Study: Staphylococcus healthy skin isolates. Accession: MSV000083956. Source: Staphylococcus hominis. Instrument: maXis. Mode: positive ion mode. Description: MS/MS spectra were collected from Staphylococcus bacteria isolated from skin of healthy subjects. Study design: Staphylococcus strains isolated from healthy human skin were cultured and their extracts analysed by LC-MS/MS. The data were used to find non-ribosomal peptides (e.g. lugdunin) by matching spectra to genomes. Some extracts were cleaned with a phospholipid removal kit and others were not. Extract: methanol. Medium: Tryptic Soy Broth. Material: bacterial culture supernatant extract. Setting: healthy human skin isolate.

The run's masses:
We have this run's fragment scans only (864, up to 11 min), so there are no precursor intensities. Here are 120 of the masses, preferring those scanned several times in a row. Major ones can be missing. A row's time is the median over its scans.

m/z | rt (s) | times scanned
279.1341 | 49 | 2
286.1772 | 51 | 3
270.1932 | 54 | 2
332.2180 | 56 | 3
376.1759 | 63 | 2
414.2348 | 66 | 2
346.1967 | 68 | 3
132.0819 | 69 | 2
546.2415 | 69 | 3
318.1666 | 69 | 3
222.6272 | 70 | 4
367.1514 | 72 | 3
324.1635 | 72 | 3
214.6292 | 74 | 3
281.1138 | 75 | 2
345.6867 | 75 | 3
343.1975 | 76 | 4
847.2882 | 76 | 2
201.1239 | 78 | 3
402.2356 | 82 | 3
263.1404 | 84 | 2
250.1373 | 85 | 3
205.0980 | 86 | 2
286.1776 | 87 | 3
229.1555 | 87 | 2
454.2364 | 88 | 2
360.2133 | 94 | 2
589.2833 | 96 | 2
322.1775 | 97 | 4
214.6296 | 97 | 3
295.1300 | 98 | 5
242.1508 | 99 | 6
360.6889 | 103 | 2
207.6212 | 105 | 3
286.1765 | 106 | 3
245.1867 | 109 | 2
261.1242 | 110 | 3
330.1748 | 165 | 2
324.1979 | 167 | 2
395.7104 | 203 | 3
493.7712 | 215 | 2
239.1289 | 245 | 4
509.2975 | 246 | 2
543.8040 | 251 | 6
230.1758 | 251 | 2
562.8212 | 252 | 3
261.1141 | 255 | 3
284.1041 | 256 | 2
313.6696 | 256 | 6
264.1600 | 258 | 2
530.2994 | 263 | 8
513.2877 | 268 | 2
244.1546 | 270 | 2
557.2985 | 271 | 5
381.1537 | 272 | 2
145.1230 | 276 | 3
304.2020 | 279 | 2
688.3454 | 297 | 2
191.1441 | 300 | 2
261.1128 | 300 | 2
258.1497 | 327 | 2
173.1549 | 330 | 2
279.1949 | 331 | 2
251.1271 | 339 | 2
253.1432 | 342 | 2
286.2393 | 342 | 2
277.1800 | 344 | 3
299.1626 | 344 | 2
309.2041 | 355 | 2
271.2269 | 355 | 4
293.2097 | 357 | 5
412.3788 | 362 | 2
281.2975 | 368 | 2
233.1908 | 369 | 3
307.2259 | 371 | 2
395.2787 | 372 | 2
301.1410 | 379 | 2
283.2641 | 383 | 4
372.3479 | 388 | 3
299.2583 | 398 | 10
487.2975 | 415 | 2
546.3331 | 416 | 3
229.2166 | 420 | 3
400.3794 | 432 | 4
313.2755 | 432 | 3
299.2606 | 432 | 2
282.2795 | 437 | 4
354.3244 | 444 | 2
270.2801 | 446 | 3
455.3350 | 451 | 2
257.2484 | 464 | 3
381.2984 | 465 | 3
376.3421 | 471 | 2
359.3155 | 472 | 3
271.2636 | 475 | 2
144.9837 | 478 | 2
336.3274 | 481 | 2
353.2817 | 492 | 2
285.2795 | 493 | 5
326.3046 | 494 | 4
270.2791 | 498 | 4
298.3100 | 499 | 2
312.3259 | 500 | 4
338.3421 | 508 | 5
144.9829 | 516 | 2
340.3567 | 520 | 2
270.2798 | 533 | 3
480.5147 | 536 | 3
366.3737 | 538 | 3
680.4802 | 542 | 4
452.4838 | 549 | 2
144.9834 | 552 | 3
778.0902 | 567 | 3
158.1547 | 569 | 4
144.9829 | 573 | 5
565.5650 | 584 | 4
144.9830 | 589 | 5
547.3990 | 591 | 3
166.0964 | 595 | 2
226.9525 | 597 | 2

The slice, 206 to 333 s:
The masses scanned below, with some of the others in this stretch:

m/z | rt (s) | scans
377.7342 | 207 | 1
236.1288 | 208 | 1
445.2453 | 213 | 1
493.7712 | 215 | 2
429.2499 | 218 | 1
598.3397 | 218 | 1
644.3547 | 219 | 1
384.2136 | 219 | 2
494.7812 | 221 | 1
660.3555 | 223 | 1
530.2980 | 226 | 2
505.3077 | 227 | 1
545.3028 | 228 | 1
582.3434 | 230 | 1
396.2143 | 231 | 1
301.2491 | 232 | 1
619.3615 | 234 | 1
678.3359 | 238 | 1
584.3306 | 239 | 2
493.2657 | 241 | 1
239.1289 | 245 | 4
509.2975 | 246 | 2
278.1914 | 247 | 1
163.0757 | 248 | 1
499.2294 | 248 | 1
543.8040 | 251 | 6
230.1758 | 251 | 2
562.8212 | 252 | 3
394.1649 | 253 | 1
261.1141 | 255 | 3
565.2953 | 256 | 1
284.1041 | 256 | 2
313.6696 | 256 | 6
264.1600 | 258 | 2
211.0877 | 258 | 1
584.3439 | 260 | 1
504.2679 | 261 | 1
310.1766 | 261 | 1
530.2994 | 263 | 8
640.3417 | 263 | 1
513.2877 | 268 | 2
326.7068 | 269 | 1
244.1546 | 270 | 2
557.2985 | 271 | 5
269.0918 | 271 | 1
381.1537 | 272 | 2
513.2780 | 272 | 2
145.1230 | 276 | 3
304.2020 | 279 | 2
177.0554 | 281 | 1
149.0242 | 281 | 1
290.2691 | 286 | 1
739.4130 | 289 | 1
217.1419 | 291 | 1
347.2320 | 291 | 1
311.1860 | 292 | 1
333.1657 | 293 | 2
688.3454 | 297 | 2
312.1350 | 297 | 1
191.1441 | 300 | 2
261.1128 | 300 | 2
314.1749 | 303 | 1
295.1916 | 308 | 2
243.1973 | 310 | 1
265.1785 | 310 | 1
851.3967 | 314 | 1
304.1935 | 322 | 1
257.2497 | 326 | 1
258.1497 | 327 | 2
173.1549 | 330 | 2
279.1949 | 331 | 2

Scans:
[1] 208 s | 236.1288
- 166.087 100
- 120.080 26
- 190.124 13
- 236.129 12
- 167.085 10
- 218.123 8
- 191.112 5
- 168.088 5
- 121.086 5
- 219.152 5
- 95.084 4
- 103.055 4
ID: Best ion formula, uncertain: C13H18NO3+. Likely class: Carboxylic acids and derivatives.
Candidates for C13H17NO3 [M+H]+, with the chance of each:
2-(2-methylpropanoylamino)-3-phenylpropanoic acid, CC(C)C(=O)NC(Cc1ccccc1)C(=O)O, p=29%
Phe-C4:0, CCCC(=O)NC(Cc1ccccc1)C(=O)O, p=16%
not listed, p=55%
Peaks:
95.084 = C7H11+
120.080 = C8H10N+
121.086 = C5H13O3+
166.087 = C9H12NO2+ (loss of C4H6O)
190.124 = C12H16NO+ (loss of CH2O2)
236.129 = precursor

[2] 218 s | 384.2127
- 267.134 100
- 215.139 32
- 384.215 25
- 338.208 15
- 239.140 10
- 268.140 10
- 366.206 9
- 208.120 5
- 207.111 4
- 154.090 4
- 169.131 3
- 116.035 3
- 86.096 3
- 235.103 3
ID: C18H30N3O6+; most likely C18H29N3O6 as [M+H]+. No structure assigned.
Peaks:
215.139 = C10H19N2O3+
267.134 = C13H19N2O4+
338.208 = C17H28N3O4+ (loss of CH2O2)
366.206 = C18H28N3O5+ (loss of H2O)
384.215 = precursor

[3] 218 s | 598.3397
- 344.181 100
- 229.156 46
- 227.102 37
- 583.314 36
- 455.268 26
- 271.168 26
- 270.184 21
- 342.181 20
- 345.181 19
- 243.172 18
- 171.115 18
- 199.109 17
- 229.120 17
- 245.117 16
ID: No annotation.

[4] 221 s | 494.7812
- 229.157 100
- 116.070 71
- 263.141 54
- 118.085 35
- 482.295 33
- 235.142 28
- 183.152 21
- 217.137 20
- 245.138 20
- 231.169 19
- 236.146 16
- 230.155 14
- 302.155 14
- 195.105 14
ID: By mass alone: 118.085 C5H12NO2+, 116.070 C5H10NO2+.

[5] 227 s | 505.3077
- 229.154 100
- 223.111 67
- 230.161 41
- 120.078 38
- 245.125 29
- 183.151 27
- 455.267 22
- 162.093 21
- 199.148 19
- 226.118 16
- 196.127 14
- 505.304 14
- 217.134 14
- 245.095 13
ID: Ranked ion formulas (unconfirmed): C28H45N2O4S+ 0.09.

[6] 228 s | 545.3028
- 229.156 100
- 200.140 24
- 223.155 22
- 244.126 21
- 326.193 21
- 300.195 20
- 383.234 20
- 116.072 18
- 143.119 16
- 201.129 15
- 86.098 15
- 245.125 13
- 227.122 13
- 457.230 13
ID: By mass alone: 143.119 C7H15N2O+, 116.072 C5H10NO2+, 86.098 C5H12N+.

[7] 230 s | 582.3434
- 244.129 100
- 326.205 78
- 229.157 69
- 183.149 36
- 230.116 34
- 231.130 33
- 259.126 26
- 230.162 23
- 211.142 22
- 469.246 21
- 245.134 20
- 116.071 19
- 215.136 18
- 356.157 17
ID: By mass alone: 116.071 C5H10NO2+.

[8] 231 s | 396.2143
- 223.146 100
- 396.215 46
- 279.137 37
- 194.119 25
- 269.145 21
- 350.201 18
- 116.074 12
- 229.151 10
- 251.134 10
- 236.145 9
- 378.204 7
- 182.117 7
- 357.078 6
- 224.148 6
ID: The ion is C19H30N3O6+.
Peaks:
182.117 = C10H16NO2+
194.119 = C11H16NO2+
236.145 = C17H18N+
378.204 = C19H28N3O5+ (loss of H2O)
396.215 = precursor

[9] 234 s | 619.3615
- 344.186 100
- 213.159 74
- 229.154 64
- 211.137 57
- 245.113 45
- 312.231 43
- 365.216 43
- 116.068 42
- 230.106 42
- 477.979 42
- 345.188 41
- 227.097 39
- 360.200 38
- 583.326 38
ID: Unknown.

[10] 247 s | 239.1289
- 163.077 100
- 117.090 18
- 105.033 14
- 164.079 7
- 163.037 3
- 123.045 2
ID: C13H19O4+; most likely C13H18O4 as [M+H]+. No structure assigned. Likely class: Benzene and substituted derivatives.
Peaks:
105.033 = C7H5O+
117.090 = C6H13O2+
163.077 = C10H11O2+ (loss of C3H8O2)

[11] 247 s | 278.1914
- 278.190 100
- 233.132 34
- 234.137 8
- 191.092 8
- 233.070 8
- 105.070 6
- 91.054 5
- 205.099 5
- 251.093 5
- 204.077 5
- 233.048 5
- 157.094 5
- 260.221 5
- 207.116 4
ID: Best ion formula, uncertain: C20H24N+.

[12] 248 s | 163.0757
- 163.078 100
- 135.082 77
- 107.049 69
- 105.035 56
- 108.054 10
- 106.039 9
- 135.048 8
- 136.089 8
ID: The ion is C10H11O2+. A better scan would help confirm this.
Peaks:
105.035 = C7H5O+ (loss of C3H6O)
107.049 = C7H7O+ (loss of C3H4O)

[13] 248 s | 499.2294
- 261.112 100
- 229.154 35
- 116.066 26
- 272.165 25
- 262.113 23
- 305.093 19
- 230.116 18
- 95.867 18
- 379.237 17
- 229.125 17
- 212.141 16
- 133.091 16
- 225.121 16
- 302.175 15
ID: Elutes with scan 10, and the two masses fit one molecule, C13H18O4, as [M+H]+ there and [2M+Na]+ here. The ion is then C26H36NaO8+.
Peaks:
229.154 = C14H22NaO+

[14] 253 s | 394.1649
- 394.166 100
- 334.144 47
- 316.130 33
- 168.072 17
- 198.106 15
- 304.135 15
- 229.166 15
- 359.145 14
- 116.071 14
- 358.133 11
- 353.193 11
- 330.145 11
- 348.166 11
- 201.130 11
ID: Losses from the precursor: C2H4O2 to 334.144. By mass alone: 116.071 C5H10NO2+.

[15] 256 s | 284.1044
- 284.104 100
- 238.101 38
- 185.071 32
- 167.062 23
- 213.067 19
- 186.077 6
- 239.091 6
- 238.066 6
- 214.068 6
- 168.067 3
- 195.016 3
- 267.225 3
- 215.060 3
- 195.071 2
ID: Best ion formula, uncertain: C15H14N3O3+. A better scan would help confirm this.

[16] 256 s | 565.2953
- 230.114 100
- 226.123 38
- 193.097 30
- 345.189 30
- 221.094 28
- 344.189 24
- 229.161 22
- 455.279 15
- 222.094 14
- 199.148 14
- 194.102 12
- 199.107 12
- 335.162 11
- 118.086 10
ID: By mass alone: 118.086 C5H12NO2+.

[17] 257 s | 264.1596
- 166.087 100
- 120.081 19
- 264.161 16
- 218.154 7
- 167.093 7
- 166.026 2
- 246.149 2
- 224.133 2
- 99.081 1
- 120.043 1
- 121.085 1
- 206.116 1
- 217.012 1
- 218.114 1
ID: C15H21NO3, [M+H]+: Phe-C6:0 or an isomer (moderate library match). CCCCCC(=O)NC(Cc1ccccc1)C(=O)O.
Peaks:
99.081 = C6H11O+
120.081 = C8H10N+
166.087 = C9H12NO2+ (loss of C6H10O)
218.154 = C14H20NO+ (loss of CH2O2)
264.161 = precursor

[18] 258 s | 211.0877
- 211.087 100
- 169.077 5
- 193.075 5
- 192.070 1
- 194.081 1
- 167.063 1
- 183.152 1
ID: [M+H]+ of C13H10N2O, probably 1-acetyl beta carboline, CC(=O)c1nccc2c1[nH]c1ccccc12.
Candidates for C13H10N2O [M+H]+, with the chance of each:
1-acetyl beta carboline, CC(=O)c1nccc2c1[nH]c1ccccc12, p=72%
1-(3H-benzo[e]benzimidazol-2-yl)ethanone, CC(=O)c1nc2c(ccc3ccccc32)[nH]1, p=5%
not listed, p=23%
Peaks:
169.077 = C11H9N2+ (loss of C2H2O)
193.075 = C13H9N2+ (loss of H2O)
211.087 = precursor

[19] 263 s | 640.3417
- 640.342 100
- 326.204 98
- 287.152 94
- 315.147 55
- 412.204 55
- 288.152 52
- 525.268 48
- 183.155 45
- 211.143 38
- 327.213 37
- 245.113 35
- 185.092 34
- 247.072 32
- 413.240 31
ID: Unknown.

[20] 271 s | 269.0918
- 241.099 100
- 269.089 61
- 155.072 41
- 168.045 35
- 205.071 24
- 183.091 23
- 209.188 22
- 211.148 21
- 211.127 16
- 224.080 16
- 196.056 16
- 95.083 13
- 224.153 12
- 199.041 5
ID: C15H13N2O3+; most likely C15H12N2O3 as [M+H]+. No structure assigned. A better scan would help confirm this.
Peaks:
168.045 = C11H6NO+
183.091 = C12H11N2+ (loss of C3H2O3)
241.099 = C14H13N2O2+ (loss of CO)
269.089 = precursor

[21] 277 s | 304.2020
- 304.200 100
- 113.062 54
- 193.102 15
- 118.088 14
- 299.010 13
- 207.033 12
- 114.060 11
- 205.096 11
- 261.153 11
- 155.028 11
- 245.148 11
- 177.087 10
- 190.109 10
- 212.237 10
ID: Best ion formula, uncertain: C17H26N3O2+. A better scan would help confirm this.

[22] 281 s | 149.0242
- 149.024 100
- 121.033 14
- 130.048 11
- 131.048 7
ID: Best ion formula, uncertain: C8H5O3+. A better scan would help confirm this.

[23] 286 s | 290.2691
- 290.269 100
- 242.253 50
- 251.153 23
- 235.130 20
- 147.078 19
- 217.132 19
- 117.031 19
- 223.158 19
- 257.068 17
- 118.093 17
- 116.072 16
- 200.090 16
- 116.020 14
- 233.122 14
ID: Not annotated.

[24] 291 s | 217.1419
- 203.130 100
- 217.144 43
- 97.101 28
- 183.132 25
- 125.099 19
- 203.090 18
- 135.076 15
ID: Ranked ion formulas (unconfirmed): C11H21O4+ 0.33. By mass alone: 97.101 C7H13+.

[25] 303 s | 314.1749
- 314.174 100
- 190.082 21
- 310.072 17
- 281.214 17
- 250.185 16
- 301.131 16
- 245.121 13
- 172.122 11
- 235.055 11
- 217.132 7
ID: The ion is C17H25NNaO3+. This ion alone may not settle the call.

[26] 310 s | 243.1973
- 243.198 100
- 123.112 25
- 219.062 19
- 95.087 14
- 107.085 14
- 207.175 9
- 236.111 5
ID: Best ion formula, uncertain: C14H27O3+. A better scan would help confirm this.

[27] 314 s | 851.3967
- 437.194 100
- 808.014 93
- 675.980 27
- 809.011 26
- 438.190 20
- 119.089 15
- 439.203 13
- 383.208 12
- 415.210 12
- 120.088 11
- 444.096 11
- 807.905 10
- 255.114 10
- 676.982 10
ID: Best ion formula, uncertain: C48H60NaO12+. A better scan would help confirm this.

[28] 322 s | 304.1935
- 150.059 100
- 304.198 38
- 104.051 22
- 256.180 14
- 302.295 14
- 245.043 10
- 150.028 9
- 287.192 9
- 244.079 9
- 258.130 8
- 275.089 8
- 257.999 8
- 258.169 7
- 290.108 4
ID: Tentatively 2-(decanoylamino)-4-methylsulfanylbutanoic acid, CCCCCCCCCC(=O)NC(CCSC)C(=O)O or a related isomer (C15H29NO3S, [M+H]+).
Peaks:
150.059 = C5H12NO2S+

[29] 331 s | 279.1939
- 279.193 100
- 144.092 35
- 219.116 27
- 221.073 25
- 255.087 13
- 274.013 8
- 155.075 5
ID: Best ion formula, uncertain: C15H28NaO3+. This ion alone may not settle the call.

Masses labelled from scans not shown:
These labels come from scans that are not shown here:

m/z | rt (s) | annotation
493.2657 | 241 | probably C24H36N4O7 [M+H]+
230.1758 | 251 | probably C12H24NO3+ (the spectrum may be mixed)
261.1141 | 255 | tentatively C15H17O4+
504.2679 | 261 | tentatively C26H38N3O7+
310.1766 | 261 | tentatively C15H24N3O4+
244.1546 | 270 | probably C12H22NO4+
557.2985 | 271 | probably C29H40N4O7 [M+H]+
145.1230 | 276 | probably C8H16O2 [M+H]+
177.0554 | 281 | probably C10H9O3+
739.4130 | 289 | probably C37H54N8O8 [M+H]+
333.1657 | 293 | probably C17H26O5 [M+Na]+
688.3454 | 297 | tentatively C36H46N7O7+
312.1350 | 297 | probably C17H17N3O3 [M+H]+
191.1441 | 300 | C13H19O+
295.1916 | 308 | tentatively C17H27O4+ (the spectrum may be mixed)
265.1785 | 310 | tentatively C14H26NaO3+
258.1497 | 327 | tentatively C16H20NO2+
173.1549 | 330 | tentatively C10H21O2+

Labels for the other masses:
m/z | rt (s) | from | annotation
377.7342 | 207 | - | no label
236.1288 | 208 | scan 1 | tentatively C13H18NO3+
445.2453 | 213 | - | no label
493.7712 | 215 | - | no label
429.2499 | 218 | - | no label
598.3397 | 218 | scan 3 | no label
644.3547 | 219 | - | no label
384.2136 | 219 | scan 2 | probably C18H29N3O6 [M+H]+
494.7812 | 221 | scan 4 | no label
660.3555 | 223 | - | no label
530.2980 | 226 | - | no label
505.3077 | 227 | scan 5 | no label
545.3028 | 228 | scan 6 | no label
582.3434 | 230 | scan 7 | no label
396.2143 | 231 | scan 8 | C19H30N3O6+
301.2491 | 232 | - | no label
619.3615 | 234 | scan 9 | no label
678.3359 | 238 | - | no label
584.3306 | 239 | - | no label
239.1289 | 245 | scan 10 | probably C13H18O4 [M+H]+
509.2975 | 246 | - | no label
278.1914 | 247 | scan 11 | tentatively C20H24N+
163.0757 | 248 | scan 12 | probably C10H11O2+
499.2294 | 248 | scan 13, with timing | probably [2M+Na]+ of the molecule that gives 239.1289 (C13H18O4)
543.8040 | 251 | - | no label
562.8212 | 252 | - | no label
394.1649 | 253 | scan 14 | no label
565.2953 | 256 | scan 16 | no label
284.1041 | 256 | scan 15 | tentatively C15H14N3O3+
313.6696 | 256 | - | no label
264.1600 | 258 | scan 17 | tentatively Phe-C6:0 or an isomer, C15H21NO3 [M+H]+
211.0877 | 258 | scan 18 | likely 1-acetyl beta carboline, C13H10N2O [M+H]+
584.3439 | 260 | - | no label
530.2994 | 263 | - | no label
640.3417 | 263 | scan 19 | no label
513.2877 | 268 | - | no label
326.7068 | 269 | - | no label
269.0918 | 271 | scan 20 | probably C15H12N2O3 [M+H]+
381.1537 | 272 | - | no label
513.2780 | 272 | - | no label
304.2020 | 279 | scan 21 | tentatively C17H26N3O2+
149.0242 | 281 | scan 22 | tentatively C8H5O3+
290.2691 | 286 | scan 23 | no label
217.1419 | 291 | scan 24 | no label
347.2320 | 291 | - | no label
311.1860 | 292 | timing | probably [M+H]+ of the molecule that gives 333.1657 (C17H26O5)
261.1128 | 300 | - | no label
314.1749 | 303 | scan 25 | probably C17H25NNaO3+
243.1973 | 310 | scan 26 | tentatively C14H27O3+
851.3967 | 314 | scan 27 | tentatively C48H60NaO12+
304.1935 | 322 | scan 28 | tentatively 2-(decanoylamino)-4-methylsulfanylbutanoic acid or an isomer, C15H29NO3S [M+H]+
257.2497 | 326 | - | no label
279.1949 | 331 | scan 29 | tentatively C15H28NaO3+

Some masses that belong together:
- At 245 s, 2 masses probably come from one molecule, C13H18O4: 239.1289 [M+H]+ and 499.2294 [2M+Na]+.
- At 293 s, 2 masses probably come from one molecule, C17H26O5: 333.1657 [M+Na]+ and 311.1860 [M+H]+.